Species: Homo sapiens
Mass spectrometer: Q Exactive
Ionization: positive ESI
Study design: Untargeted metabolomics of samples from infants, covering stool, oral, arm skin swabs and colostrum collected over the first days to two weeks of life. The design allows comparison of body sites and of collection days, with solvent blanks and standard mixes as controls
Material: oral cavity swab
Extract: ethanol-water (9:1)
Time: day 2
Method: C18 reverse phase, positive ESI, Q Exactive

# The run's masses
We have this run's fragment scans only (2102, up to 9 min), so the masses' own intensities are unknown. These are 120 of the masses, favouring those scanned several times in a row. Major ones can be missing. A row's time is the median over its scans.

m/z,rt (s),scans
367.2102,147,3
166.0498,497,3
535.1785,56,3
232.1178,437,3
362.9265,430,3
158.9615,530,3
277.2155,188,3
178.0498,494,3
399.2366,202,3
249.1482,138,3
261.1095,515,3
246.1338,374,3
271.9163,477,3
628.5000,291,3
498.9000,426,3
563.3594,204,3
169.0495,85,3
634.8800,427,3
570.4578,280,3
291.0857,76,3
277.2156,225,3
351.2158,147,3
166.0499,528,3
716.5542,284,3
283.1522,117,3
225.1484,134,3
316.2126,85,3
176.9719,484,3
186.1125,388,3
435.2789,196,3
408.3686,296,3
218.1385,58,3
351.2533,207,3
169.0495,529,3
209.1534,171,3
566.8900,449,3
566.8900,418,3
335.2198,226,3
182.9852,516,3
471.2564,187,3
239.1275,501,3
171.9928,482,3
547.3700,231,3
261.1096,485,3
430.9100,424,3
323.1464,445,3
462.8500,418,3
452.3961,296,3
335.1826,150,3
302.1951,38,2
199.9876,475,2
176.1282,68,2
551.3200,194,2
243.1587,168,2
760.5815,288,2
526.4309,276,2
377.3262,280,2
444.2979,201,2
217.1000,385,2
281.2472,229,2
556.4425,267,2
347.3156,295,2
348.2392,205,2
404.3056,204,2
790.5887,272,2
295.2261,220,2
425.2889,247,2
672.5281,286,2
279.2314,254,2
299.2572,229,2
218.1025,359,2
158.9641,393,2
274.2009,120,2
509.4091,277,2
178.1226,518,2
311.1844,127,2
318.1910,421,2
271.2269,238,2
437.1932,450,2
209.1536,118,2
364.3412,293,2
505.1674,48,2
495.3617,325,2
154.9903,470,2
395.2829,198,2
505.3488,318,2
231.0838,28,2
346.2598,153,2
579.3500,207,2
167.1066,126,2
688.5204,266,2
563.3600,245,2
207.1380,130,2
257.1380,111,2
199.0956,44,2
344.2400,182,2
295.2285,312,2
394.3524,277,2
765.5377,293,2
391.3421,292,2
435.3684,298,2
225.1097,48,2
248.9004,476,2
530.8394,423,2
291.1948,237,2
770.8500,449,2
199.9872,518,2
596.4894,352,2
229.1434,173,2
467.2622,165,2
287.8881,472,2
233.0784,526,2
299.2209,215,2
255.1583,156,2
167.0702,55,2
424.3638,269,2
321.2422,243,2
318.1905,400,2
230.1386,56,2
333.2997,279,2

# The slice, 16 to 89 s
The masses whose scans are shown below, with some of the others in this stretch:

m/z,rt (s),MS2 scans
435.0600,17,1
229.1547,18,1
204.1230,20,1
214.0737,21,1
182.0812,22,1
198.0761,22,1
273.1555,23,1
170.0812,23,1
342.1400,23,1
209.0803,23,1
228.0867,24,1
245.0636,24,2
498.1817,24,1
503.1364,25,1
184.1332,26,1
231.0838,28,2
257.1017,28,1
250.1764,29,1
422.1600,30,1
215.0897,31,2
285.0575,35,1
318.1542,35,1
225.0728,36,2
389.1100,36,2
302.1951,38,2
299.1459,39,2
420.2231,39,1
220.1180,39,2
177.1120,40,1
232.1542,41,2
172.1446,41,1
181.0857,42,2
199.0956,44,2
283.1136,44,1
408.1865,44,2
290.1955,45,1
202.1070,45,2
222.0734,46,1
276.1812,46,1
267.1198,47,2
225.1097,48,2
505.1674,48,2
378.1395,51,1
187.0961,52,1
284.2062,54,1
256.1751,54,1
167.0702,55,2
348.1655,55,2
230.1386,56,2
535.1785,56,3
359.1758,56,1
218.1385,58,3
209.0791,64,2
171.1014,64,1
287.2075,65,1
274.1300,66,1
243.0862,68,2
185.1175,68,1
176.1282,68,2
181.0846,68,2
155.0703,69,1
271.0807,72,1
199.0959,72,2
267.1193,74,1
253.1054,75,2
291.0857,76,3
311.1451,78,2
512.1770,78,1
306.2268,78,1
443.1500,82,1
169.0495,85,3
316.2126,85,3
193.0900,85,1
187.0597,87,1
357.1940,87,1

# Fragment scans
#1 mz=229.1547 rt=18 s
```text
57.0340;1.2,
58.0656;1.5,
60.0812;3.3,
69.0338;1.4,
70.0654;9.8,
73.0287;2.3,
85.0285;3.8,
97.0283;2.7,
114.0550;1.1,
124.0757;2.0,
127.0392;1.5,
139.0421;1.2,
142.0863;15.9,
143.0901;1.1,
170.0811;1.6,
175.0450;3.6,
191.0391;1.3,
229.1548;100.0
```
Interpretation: The ion is C11H21N2O3+. (p = 0.93).
Annotated peaks:
m/z 229.1548 C11H21N2O3+ precursor
m/z 170.0811 C8H12NO3+ (loss of C3H9N)
m/z 142.0863 C7H12NO2+ (loss of C4H9NO)
m/z 127.0392 C6H7O3+
m/z 124.0757 C7H10NO+
m/z 114.0550 C5H8NO2+
m/z 97.0283 C5H5O2+
m/z 85.0285 C4H5O2+
m/z 73.0287 C3H5O2+
m/z 70.0654 C4H8N+
m/z 69.0338 C4H5O+
m/z 60.0812 C3H10N+
m/z 58.0656 C3H8N+
m/z 57.0340 C3H5O+

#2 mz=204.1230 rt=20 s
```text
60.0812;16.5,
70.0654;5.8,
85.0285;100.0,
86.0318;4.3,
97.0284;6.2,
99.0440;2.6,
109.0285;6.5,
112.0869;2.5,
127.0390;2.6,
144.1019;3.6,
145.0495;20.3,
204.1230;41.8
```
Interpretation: [M]+ of Acetylcarnitine (C9H18NO4); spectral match. CC(=O)OC(CC(=O)O)C[N+](C)(C)C. (Lipids and lipid-like molecules > Fatty Acyls).
Annotated peaks:
m/z 204.1230 C9H18NO4+ precursor
m/z 145.0495 C6H9O4+ (loss of C3H9N)
m/z 144.1019 C7H14NO2+ (loss of C2H4O2)
m/z 85.0285 C4H5O2+ acylcarnitine marker
m/z 60.0812 C3H10N+ protonated trimethylamine

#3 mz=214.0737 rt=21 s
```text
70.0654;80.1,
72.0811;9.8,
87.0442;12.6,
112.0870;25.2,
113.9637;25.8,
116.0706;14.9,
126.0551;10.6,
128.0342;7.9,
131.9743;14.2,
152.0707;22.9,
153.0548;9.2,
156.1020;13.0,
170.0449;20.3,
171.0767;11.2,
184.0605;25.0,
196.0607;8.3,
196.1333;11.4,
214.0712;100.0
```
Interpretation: The ion is C9H12NO5+. (p = 0.92).
Annotated peaks:
m/z 214.0712 C9H12NO5+ precursor
m/z 196.0607 C9H10NO4+ (loss of H2O)
m/z 184.0605 C8H10NO4+ (loss of CH2O)
m/z 170.0449 C7H8NO4+ (loss of C2H4O)
m/z 153.0548 C8H9O3+ (loss of CH3NO2)
m/z 152.0707 C8H10NO2+ (loss of CH2O3)
m/z 128.0342 C5H6NO3+ (loss of C4H6O2)
m/z 126.0551 C6H8NO2+ (loss of C3H4O3)
m/z 116.0706 C5H10NO2+ (loss of C4H2O3)
m/z 87.0442 C4H7O2+
m/z 70.0654 C4H8N+

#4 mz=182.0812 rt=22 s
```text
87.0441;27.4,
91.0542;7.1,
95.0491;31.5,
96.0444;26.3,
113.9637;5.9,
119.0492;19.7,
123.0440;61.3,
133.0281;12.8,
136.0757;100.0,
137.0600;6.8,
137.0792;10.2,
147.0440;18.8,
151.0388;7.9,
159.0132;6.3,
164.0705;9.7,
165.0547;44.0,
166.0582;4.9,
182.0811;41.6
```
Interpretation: The ion is C9H12NO3+. (p = 1.00). Likely class: Carboxylic acids and derivatives.
Annotated peaks:
m/z 182.0811 C9H12NO3+ precursor
m/z 165.0547 C9H9O3+ (loss of NH3)
m/z 164.0705 C9H10NO2+ (loss of H2O)
m/z 151.0388 C8H7O3+ (loss of CH5N)
m/z 147.0440 C9H7O2+ (loss of H2O + NH3)
m/z 137.0600 C8H9O2+ (loss of CH3NO)
m/z 136.0757 C8H10NO+ (loss of CH2O2)
m/z 133.0281 C8H5O2+
m/z 123.0440 C7H7O2+ (loss of C2H5NO)
m/z 119.0492 C8H7O+ (loss of CH5NO2)
m/z 96.0444 C5H6NO+ (loss of C4H6O2)
m/z 95.0491 C6H7O+ (loss of C3H5NO2)
m/z 91.0542 C7H7+ (loss of C2H5NO3)
m/z 87.0441 C4H7O2+ (loss of C5H5NO)

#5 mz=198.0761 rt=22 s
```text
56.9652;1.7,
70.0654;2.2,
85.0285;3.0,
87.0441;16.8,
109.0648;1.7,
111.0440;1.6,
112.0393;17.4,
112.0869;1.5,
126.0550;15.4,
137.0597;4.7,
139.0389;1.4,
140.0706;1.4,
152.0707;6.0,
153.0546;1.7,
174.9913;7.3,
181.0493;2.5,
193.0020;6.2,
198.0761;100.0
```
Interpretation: Ion C9H12NO4+, likely [M+H]+ of C9H11NO4; structure open. (p = 0.77).
Annotated peaks:
m/z 198.0761 C9H12NO4+ precursor
m/z 181.0493 C9H9O4+ (loss of NH3)
m/z 153.0546 C8H9O3+ (loss of CH3NO)
m/z 152.0707 C8H10NO2+ (loss of CH2O2)
m/z 140.0706 C7H10NO2+ (loss of C2H2O2)
m/z 139.0389 C7H7O3+ (loss of C2H5NO)
m/z 137.0597 C8H9O2+ (loss of CH3NO2)
m/z 126.0550 C6H8NO2+ (loss of C3H4O2)
m/z 112.0393 C5H6NO2+ (loss of C4H6O2)
m/z 111.0440 C6H7O2+ (loss of C3H5NO2)
m/z 109.0648 C7H9O+ (loss of C2H3NO3)
m/z 87.0441 C4H7O2+
m/z 85.0285 C4H5O2+
m/z 70.0654 C4H8N+

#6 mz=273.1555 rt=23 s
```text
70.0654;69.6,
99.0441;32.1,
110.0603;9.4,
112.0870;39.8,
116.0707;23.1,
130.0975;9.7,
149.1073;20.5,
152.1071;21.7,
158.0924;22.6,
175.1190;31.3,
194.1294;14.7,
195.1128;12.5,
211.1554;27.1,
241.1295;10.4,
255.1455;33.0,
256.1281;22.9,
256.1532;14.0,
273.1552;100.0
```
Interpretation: Ion C11H21N4O4+, likely [M+H]+ of C11H20N4O4; structure open. (p = 0.95). Likely class: Carboxylic acids and derivatives.
Annotated peaks:
m/z 273.1552 C11H21N4O4+ precursor
m/z 256.1532 C11H20N4O3+•
m/z 256.1281 C11H18N3O4+ (loss of NH3)
m/z 255.1455 C11H19N4O3+ (loss of H2O)
m/z 241.1295 C10H17N4O3+ (loss of CH4O)
m/z 211.1554 C10H19N4O+ (loss of CH2O3)
m/z 195.1128 C10H15N2O2+ (loss of CH6N2O2)
m/z 194.1294 C10H16N3O+ (loss of CH5NO3)
m/z 175.1190 C6H15N4O2+ (loss of C5H6O2)
m/z 158.0924 C6H12N3O2+
m/z 152.1071 C9H14NO+
m/z 149.1073 C9H13N2+
m/z 130.0975 C5H12N3O+
m/z 116.0707 C5H10NO2+
m/z 112.0870 C5H10N3+
m/z 110.0603 C6H8NO+
m/z 99.0441 C5H7O2+
m/z 70.0654 C4H8N+
Chance of each structure for C11H20N4O4 [M+H]+:
CC(=O)CCC(=O)NC(CCCNC(=N)N)C(=O)O (in silico), p=12%
something else, p=88%

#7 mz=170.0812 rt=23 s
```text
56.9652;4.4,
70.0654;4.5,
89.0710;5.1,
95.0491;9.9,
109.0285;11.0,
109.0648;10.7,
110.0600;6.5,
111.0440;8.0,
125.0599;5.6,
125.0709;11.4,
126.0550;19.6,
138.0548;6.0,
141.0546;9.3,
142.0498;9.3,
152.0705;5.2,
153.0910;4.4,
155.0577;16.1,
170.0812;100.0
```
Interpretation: The ion is C8H12NO3+. (p = 0.99).
Annotated peaks:
m/z 170.0812 C8H12NO3+ precursor
m/z 155.0577 C7H9NO3+•
m/z 152.0705 C8H10NO2+ (loss of H2O)
m/z 142.0498 C6H8NO3+ (loss of C2H4)
m/z 141.0546 C7H9O3+ (loss of CH3N)
m/z 138.0548 C7H8NO2+ (loss of CH4O)
m/z 126.0550 C6H8NO2+ (loss of C2H4O)
m/z 125.0599 C7H9O2+ (loss of CH3NO)
m/z 111.0440 C6H7O2+ (loss of C2H5NO)
m/z 110.0600 C6H8NO+ (loss of C2H4O2)
m/z 109.0648 C7H9O+ (loss of CH3NO2)
m/z 109.0285 C6H5O2+ (loss of C2H7NO)
m/z 95.0491 C6H7O+ (loss of C2H5NO2)
m/z 70.0654 C4H8N+

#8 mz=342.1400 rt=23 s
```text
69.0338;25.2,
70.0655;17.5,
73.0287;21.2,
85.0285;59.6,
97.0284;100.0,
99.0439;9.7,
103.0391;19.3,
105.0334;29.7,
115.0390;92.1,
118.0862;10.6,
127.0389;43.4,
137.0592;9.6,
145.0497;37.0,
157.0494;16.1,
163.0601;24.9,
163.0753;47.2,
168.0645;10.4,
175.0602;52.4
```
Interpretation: Ion C12H24NO10+, likely [M+NH4]+ of C12H20O10; structure open. (p = 0.96).
Annotated peaks:
m/z 175.0602 C7H11O5+
m/z 168.0645 C8H10NO3+
m/z 163.0753 C10H11O2+
m/z 163.0601 C6H11O5+
m/z 157.0494 C7H9O4+
m/z 145.0497 C6H9O4+
m/z 137.0592 C8H9O2+
m/z 127.0389 C6H7O3+
m/z 115.0390 C5H7O3+
m/z 105.0334 C7H5O+
m/z 103.0391 C4H7O3+
m/z 99.0439 C5H7O2+
m/z 97.0284 C5H5O2+
m/z 85.0285 C4H5O2+
m/z 73.0287 C3H5O2+
m/z 69.0338 C4H5O+

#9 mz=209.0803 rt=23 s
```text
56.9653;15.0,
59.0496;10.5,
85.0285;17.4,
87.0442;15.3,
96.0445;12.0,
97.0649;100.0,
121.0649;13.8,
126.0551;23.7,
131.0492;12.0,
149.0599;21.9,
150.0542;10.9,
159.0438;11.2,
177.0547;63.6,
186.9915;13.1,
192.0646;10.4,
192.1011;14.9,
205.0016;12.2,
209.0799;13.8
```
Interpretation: The ion is C11H13O4+. May be an in-source fragment. (p = 0.99).
Annotated peaks:
m/z 209.0799 C11H13O4+ precursor
m/z 177.0547 C10H9O3+ (loss of CH4O)
m/z 159.0438 C10H7O2+
m/z 149.0599 C9H9O2+ (loss of C2H4O2)
m/z 131.0492 C9H7O+ (loss of C2H6O3)
m/z 121.0649 C8H9O+ (loss of C3H4O3)
m/z 97.0649 C6H9O+
m/z 87.0442 C4H7O2+
m/z 85.0285 C4H5O2+
m/z 59.0496 C3H7O+

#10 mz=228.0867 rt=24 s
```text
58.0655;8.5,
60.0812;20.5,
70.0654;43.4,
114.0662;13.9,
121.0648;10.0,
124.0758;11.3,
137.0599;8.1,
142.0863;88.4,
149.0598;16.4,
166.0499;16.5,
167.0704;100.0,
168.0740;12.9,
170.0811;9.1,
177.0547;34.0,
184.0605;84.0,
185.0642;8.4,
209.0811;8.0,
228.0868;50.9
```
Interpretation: Ion C10H14NO5+, likely [M+H]+ of C10H13NO5; structure open. (p = 0.82).
Annotated peaks:
m/z 228.0868 C10H14NO5+ precursor
m/z 184.0605 C8H10NO4+ (loss of C2H4O)
m/z 170.0811 C8H12NO3+ (loss of C2H2O2)
m/z 167.0704 C9H11O3+ (loss of CH3NO2)
m/z 166.0499 C8H8NO3+ (loss of C2H6O2)
m/z 149.0598 C9H9O2+ (loss of CH5NO3)
m/z 142.0863 C7H12NO2+ (loss of C3H2O3)
m/z 137.0599 C8H9O2+ (loss of C2H5NO3)
m/z 124.0758 C7H10NO+
m/z 121.0648 C8H9O+
m/z 70.0654 C4H8N+
m/z 60.0812 C3H10N+
m/z 58.0655 C3H8N+

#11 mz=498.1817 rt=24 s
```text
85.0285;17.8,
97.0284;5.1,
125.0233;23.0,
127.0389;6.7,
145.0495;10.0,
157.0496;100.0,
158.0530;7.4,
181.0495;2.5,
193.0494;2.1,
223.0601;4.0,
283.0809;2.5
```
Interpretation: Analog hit: Orcinol gentiobioside | Cc1cc(O)cc(OC2OC(COC3OC(CO)C(O)C(O)C3O)C(O)C(O)C2O)c1 | [M+NH4]+ | delta +31.9898 | +O2. Formula C19H28O14, [M+NH4]+. The scaffold is a hypothesis.
Annotated peaks:
m/z 223.0601 C11H11O5+
m/z 181.0495 C9H9O4+
m/z 157.0496 C7H9O4+
m/z 145.0495 C6H9O4+
m/z 127.0389 C6H7O3+
m/z 97.0284 C5H5O2+
m/z 85.0285 C4H5O2+

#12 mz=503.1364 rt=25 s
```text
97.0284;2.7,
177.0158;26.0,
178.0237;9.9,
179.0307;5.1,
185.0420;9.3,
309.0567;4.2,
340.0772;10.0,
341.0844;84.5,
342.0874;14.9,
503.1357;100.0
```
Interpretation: Comes out with scan 11, and the two masses fit one molecule, C19H28O14, as [M+NH4]+ there and [M+Na]+ here. So this ion is probably C19H28NaO14+.
Annotated peaks:
m/z 503.1357 C19H28NaO14+ precursor
m/z 341.0844 C13H18NaO9+
m/z 340.0772 C13H17NaO9+•
m/z 309.0567 C12H14NaO8+
m/z 185.0420 C6H10NaO5+
m/z 179.0307 C7H8NaO4+
m/z 178.0237 C7H7NaO4+•
m/z 177.0158 C7H6NaO4+
Chance of each structure for C19H28O14 [M+Na]+:
COc1cc(O)cc(OC2OC(CO)C(O)C(O)C2O)c1OC1OC(CO)C(O)C(O)C1O (in silico), p=11%
COc1c(OC2OC(CO)C(O)C(O)C2O)ccc(OC2OC(CO)C(O)C(O)C2O)c1O (in silico), p=4%
COc1cc(OC2OC(CO)C(O)C(O)C2O)cc(O)c1OC1OC(CO)C(O)C(O)C1O (in silico), p=4%
something else, p=81%

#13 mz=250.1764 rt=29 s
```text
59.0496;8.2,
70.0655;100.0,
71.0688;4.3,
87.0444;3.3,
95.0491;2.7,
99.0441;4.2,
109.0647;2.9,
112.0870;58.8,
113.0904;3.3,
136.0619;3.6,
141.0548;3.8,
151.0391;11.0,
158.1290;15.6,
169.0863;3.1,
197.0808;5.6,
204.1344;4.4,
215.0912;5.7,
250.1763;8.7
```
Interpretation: Fragments with one fitting formula: 70.0655 C4H8N+, 59.0496 C3H7O+. Often a marker: 70.0655 (proline immonium); isomers are possible. Tentative formulas, best first: C10H24N3O4+, score 0.12. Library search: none.

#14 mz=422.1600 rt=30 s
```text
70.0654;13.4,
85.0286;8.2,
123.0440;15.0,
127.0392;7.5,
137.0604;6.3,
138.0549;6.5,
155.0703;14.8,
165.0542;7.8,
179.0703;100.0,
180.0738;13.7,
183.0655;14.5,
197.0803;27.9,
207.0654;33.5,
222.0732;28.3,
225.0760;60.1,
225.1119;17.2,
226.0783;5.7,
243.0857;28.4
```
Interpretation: Fragments with one fitting formula: 85.0286 C4H5O2+, 70.0654 C4H8N+. No confident formula. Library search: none.

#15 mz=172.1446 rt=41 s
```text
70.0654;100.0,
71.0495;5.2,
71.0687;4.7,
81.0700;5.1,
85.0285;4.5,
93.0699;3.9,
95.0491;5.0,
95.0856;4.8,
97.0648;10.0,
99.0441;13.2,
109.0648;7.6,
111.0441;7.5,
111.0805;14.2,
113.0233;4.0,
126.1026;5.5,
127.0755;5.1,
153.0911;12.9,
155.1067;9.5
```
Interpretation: Fragments with one fitting formula: 81.0700 C6H9+, 70.0654 C4H8N+. Often a marker: 70.0654 (proline immonium); isomers are possible. No confident formula. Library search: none.

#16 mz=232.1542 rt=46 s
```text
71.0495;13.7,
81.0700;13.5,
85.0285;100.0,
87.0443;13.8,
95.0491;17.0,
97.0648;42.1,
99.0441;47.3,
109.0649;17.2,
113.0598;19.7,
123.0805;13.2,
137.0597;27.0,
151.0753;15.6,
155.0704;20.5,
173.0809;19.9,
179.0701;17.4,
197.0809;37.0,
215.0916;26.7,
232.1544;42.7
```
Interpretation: [M+H]+ of CAR 4:0, C11H21NO4 (rule-based lipid annotation). Branching and the place of the chain on the backbone are not determined.
Annotated peaks:
m/z 232.1544 C11H22NO4+ precursor
m/z 173.0809 C8H13O4+ (loss of C3H9N)
m/z 155.0704 C8H11O3+
m/z 151.0753 C9H11O2+
m/z 137.0597 C8H9O2+
m/z 113.0598 C6H9O2+
m/z 109.0649 C7H9O+
m/z 99.0441 C5H7O2+
m/z 97.0648 C6H9O+
m/z 95.0491 C6H7O+
m/z 87.0443 C4H7O2+
m/z 85.0285 C4H5O2+
m/z 81.0700 C6H9+
m/z 71.0495 C4H7O+

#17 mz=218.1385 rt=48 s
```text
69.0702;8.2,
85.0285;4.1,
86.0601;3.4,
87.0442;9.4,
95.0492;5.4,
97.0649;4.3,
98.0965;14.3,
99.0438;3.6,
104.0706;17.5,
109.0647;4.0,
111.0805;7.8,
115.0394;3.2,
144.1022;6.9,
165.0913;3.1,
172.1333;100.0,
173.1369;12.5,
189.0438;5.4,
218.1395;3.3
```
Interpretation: The ion is C10H20NO4+. (p = 1.00). Likely class: Carboxylic acids and derivatives.
Annotated peaks:
m/z 218.1395 C10H20NO4+ precursor
m/z 172.1333 C9H18NO2+ (loss of CH2O2)
m/z 144.1022 C7H14NO2+ (loss of C3H6O2)
m/z 111.0805 C7H11O+
m/z 109.0647 C7H9O+
m/z 104.0706 C4H10NO2+
m/z 98.0965 C6H12N+
m/z 97.0649 C6H9O+
m/z 95.0492 C6H7O+
m/z 87.0442 C4H7O2+
m/z 85.0285 C4H5O2+
m/z 69.0702 C5H9+

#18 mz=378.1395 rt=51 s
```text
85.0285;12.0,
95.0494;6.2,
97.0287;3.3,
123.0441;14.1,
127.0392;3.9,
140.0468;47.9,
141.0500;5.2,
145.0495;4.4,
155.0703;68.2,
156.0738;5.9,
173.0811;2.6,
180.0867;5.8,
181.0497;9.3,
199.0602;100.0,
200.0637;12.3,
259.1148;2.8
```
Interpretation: Glucosyringic acid, COc1cc(C(=O)O)cc(OC)c1OC1OC(CO)C(O)C(O)C1O or a close isomer (C15H20O10, [M+NH4]+). (p = 0.94). Likely class: Tannins.
Annotated peaks:
m/z 199.0602 C9H11O5+
m/z 181.0497 C9H9O4+
m/z 180.0867 C6H14NO5+
m/z 155.0703 C8H11O3+
m/z 145.0495 C6H9O4+
m/z 140.0468 C7H8O3+•
m/z 123.0441 C7H7O2+
m/z 95.0494 C6H7O+
m/z 85.0285 C4H5O2+
Chance of each structure for C15H20O10 [M+NH4]+:
Glucosyringic acid, COc1cc(C(=O)O)cc(OC)c1OC1OC(CO)C(O)C(O)C1O, p=40%
Benzoic acid + 1O, 2MeO, O-Hex, COc1cc(C(=O)OC2OC(CO)C(O)C(O)C2O)cc(OC)c1O, p=12%
something else, p=48%

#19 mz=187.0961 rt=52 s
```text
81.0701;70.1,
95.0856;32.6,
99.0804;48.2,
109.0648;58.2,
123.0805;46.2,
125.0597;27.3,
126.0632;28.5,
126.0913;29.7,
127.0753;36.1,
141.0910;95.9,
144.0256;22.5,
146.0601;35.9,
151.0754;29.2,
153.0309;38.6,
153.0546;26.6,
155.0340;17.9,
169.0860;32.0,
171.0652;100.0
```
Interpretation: The ion is C9H15O4+. (p = 1.00).
Annotated peaks:
m/z 171.0652 C8H11O4+ (loss of CH4)
m/z 169.0860 C9H13O3+ (loss of H2O)
m/z 153.0546 C8H9O3+
m/z 151.0754 C9H11O2+ (loss of 2 H2O)
m/z 141.0910 C8H13O2+ (loss of CH2O2)
m/z 127.0753 C7H11O2+ (loss of C2H4O2)
m/z 125.0597 C7H9O2+ (loss of C2H6O2)
m/z 109.0648 C7H9O+ (loss of C2H6O3)
m/z 99.0804 C6H11O+ (loss of C3H4O3)
m/z 95.0856 C7H11+ (loss of C2H4O4)
m/z 81.0701 C6H9+

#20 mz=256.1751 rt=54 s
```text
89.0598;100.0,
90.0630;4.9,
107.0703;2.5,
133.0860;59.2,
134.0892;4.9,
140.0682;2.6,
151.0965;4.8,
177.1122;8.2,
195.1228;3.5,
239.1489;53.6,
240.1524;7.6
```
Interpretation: pentaethylene glycol, OCCOCCOCCOCCOCCO; C10H22O6, [M+NH4]+. No standard was run. (p = 0.91). Likely class: Organooxygen compounds.
Annotated peaks:
m/z 239.1489 C10H23O6+ (loss of NH3)
m/z 177.1122 C8H17O4+
m/z 151.0965 C6H15O4+
m/z 89.0598 C4H9O2+
Chance of each structure for C10H22O6 [M+NH4]+:
pentaethylene glycol, OCCOCCOCCOCCOCCO, p=91%
something else, p=9%

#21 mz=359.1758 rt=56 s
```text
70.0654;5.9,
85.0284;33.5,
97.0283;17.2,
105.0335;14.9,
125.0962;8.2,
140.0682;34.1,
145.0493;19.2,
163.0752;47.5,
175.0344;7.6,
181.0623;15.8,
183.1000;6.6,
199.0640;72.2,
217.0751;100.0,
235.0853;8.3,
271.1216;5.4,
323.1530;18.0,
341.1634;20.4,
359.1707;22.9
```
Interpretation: Fragments with one fitting formula: 85.0284 C4H5O2+, 70.0654 C4H8N+. No confident formula. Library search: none.

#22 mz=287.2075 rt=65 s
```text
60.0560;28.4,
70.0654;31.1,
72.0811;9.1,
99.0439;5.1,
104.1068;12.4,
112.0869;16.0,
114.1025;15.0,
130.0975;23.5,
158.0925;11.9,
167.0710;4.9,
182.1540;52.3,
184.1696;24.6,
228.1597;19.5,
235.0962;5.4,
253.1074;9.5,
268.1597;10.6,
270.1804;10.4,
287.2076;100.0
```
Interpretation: Ion C13H27N4O3+, likely [M+H]+ of C13H26N4O3; structure open. (p = 0.93). Likely class: Carboxylic acids and derivatives.
Annotated peaks:
m/z 287.2076 C13H27N4O3+ precursor
m/z 270.1804 C13H24N3O3+ (loss of NH3)
m/z 228.1597 C12H22NO3+ (loss of CH5N3)
m/z 184.1696 C11H22NO+
m/z 182.1540 C11H20NO+
m/z 158.0925 C6H12N3O2+
m/z 130.0975 C5H12N3O+
m/z 114.1025 C5H12N3+
m/z 112.0869 C5H10N3+
m/z 104.1068 C5H14NO+
m/z 99.0439 C5H7O2+
m/z 72.0811 C4H10N+
m/z 70.0654 C4H8N+

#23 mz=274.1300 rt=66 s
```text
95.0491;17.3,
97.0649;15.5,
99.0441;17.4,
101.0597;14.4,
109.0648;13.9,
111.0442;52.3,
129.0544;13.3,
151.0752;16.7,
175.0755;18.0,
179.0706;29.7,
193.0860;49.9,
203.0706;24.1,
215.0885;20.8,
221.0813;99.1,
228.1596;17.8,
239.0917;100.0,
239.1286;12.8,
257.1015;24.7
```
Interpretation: Ion C12H20NO6+, likely [M+NH4]+ of C12H16O6; structure open. (p = 0.99).
Annotated peaks:
m/z 257.1015 C12H17O6+ (loss of NH3)
m/z 239.0917 C12H15O5+ (loss of H2O + NH3)
m/z 221.0813 C12H13O4+ (loss of 2 H2O + NH3)
m/z 203.0706 C12H11O3+
m/z 193.0860 C11H13O3+
m/z 179.0706 C10H11O3+
m/z 175.0755 C11H11O2+
m/z 151.0752 C9H11O2+
m/z 129.0544 C6H9O3+
m/z 111.0442 C6H7O2+
m/z 109.0648 C7H9O+
m/z 101.0597 C5H9O2+
m/z 99.0441 C5H7O2+
m/z 97.0649 C6H9O+
m/z 95.0491 C6H7O+

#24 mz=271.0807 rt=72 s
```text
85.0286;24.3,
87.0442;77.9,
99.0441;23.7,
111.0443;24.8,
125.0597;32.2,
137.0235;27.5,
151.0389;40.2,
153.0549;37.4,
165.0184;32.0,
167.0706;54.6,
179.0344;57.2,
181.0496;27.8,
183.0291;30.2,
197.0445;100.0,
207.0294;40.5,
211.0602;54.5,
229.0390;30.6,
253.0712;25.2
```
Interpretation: Level 4: C12H14O7 | [M+H]+.
Annotated peaks:
m/z 253.0712 C12H13O6+ (loss of H2O)
m/z 211.0602 C10H11O5+ (loss of C2H4O2)
m/z 207.0294 C10H7O5+
m/z 197.0445 C9H9O5+ (loss of C3H6O2)
m/z 183.0291 C8H7O5+ (loss of C4H8O2)
m/z 181.0496 C9H9O4+ (loss of C3H6O3)
m/z 179.0344 C9H7O4+ (loss of C3H8O3)
m/z 167.0706 C9H11O3+
m/z 165.0184 C8H5O4+
m/z 153.0549 C8H9O3+
m/z 151.0389 C8H7O3+
m/z 137.0235 C7H5O3+
m/z 125.0597 C7H9O2+
m/z 111.0443 C6H7O2+
m/z 99.0441 C5H7O2+
m/z 87.0442 C4H7O2+
m/z 85.0286 C4H5O2+

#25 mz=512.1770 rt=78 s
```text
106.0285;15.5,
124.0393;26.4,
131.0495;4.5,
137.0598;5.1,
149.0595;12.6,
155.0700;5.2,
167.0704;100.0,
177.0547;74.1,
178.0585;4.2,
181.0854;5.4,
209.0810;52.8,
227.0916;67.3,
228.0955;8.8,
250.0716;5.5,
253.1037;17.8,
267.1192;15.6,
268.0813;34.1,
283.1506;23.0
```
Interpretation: Ion C23H30NO12+, likely [M+H]+ of C23H29NO12; structure open. (p = 0.96).
Annotated peaks:
m/z 268.0813 C12H14NO6+
m/z 250.0716 C12H12NO5+
m/z 227.0916 C11H15O5+
m/z 209.0810 C11H13O4+
m/z 181.0854 C10H13O3+
m/z 177.0547 C10H9O3+
m/z 167.0704 C9H11O3+
m/z 155.0700 C8H11O3+
m/z 149.0595 C9H9O2+
m/z 137.0598 C8H9O2+
m/z 131.0495 C9H7O+
m/z 124.0393 C6H6NO2+
m/z 106.0285 C6H4NO+

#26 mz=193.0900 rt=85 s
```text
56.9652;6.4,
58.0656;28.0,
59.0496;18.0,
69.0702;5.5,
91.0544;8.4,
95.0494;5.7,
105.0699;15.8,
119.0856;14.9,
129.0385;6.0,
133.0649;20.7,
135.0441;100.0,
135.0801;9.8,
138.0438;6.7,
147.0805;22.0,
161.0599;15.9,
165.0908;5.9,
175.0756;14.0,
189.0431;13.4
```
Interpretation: Fragments with one fitting formula: 69.0702 C5H9+, 59.0496 C3H7O+. No confident formula. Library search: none.

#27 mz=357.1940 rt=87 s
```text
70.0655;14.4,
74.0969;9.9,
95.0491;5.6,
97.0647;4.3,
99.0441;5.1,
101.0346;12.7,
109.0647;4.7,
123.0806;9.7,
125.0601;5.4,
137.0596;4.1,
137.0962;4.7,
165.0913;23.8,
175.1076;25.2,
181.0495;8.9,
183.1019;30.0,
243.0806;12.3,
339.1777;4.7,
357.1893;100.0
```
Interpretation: Fragments with one fitting formula: 125.0601 C7H9O2+, 74.0969 C4H12N+, 70.0655 C4H8N+. Often a marker: 70.0655 (proline immonium); isomers are possible. Tentative formulas, best first: C17H30N2O4P+, score 0.11. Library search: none.

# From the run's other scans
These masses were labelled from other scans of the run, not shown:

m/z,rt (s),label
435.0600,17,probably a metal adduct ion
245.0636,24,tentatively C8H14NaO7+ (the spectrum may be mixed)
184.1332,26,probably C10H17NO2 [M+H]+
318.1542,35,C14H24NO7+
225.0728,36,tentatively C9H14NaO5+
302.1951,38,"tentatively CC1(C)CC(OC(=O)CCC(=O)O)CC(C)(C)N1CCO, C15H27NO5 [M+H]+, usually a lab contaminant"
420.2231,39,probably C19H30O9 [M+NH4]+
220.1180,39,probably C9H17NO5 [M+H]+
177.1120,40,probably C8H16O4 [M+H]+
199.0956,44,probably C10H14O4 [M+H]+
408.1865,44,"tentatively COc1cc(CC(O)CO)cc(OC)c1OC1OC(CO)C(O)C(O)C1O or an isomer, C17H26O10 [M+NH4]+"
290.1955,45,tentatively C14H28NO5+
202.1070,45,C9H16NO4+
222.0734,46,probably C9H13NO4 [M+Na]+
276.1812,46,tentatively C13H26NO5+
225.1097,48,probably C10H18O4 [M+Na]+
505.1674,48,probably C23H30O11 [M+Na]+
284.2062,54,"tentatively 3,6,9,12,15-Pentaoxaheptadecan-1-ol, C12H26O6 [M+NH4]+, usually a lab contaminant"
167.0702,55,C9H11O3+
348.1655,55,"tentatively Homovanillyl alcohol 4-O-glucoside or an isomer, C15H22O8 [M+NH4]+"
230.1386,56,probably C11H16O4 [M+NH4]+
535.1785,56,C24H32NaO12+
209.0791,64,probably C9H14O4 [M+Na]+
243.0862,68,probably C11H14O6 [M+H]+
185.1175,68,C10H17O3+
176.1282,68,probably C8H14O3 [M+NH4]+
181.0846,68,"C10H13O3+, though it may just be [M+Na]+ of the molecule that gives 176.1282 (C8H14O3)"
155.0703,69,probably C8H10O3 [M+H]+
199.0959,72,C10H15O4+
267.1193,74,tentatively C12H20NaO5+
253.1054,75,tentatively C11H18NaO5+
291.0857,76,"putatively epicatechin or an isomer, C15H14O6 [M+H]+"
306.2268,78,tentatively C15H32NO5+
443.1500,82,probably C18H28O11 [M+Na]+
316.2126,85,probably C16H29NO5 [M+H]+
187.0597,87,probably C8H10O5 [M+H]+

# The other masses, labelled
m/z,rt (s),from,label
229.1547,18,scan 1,C11H21N2O3+
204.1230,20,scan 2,"putatively Acetylcarnitine, C9H18NO4 [M]+"
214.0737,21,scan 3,C9H12NO5+
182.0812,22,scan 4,C9H12NO3+
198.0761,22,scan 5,probably C9H11NO4 [M+H]+
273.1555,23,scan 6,probably C11H20N4O4 [M+H]+
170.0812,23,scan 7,C8H12NO3+
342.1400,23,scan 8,probably C12H20O10 [M+NH4]+
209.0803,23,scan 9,C11H13O4+
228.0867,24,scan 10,probably C10H13NO5 [M+H]+
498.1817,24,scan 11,probably C19H28O14 [M+NH4]+
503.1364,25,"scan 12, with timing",probably [M+Na]+ of the molecule that gives 498.1817 (C19H28O14)
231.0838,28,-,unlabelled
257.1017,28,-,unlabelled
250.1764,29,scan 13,unlabelled
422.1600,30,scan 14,unlabelled
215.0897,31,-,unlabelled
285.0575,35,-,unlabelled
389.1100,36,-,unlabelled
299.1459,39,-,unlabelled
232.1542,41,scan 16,"CAR 4:0, C11H21NO4 [M+H]+"
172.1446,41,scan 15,unlabelled
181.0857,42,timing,probably [M+H-H2O]+ of the molecule that gives 199.0956 (C10H14O4)
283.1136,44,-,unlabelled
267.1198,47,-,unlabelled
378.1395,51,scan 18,"Glucosyringic acid or an isomer, C15H20O10 [M+NH4]+"
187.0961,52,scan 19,C9H15O4+
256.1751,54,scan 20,"pentaethylene glycol, C10H22O6 [M+NH4]+, usually a lab contaminant"
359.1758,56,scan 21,unlabelled
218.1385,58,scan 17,C10H20NO4+
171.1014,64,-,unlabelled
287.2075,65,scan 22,probably C13H26N4O3 [M+H]+
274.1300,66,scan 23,probably C12H16O6 [M+NH4]+
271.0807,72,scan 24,probably C12H14O7 [M+H]+
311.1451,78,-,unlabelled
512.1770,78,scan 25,probably C23H29NO12 [M+H]+
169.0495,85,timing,probably [M+H-H2O]+ of the molecule that gives 187.0597 (C8H10O5)
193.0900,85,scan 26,unlabelled
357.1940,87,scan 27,unlabelled

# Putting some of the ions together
- At 24 s, 2 masses probably come from one molecule, C19H28O14: 498.1817 [M+NH4]+ and 503.1364 [M+Na]+.
- At 44 s, 2 masses probably come from one molecule, C10H14O4: 199.0956 [M+H]+ and 181.0857 [M+H-H2O]+.
- At 87 s, 2 masses probably come from one molecule, C8H10O5: 187.0597 [M+H]+ and 169.0495 [M+H-H2O]+.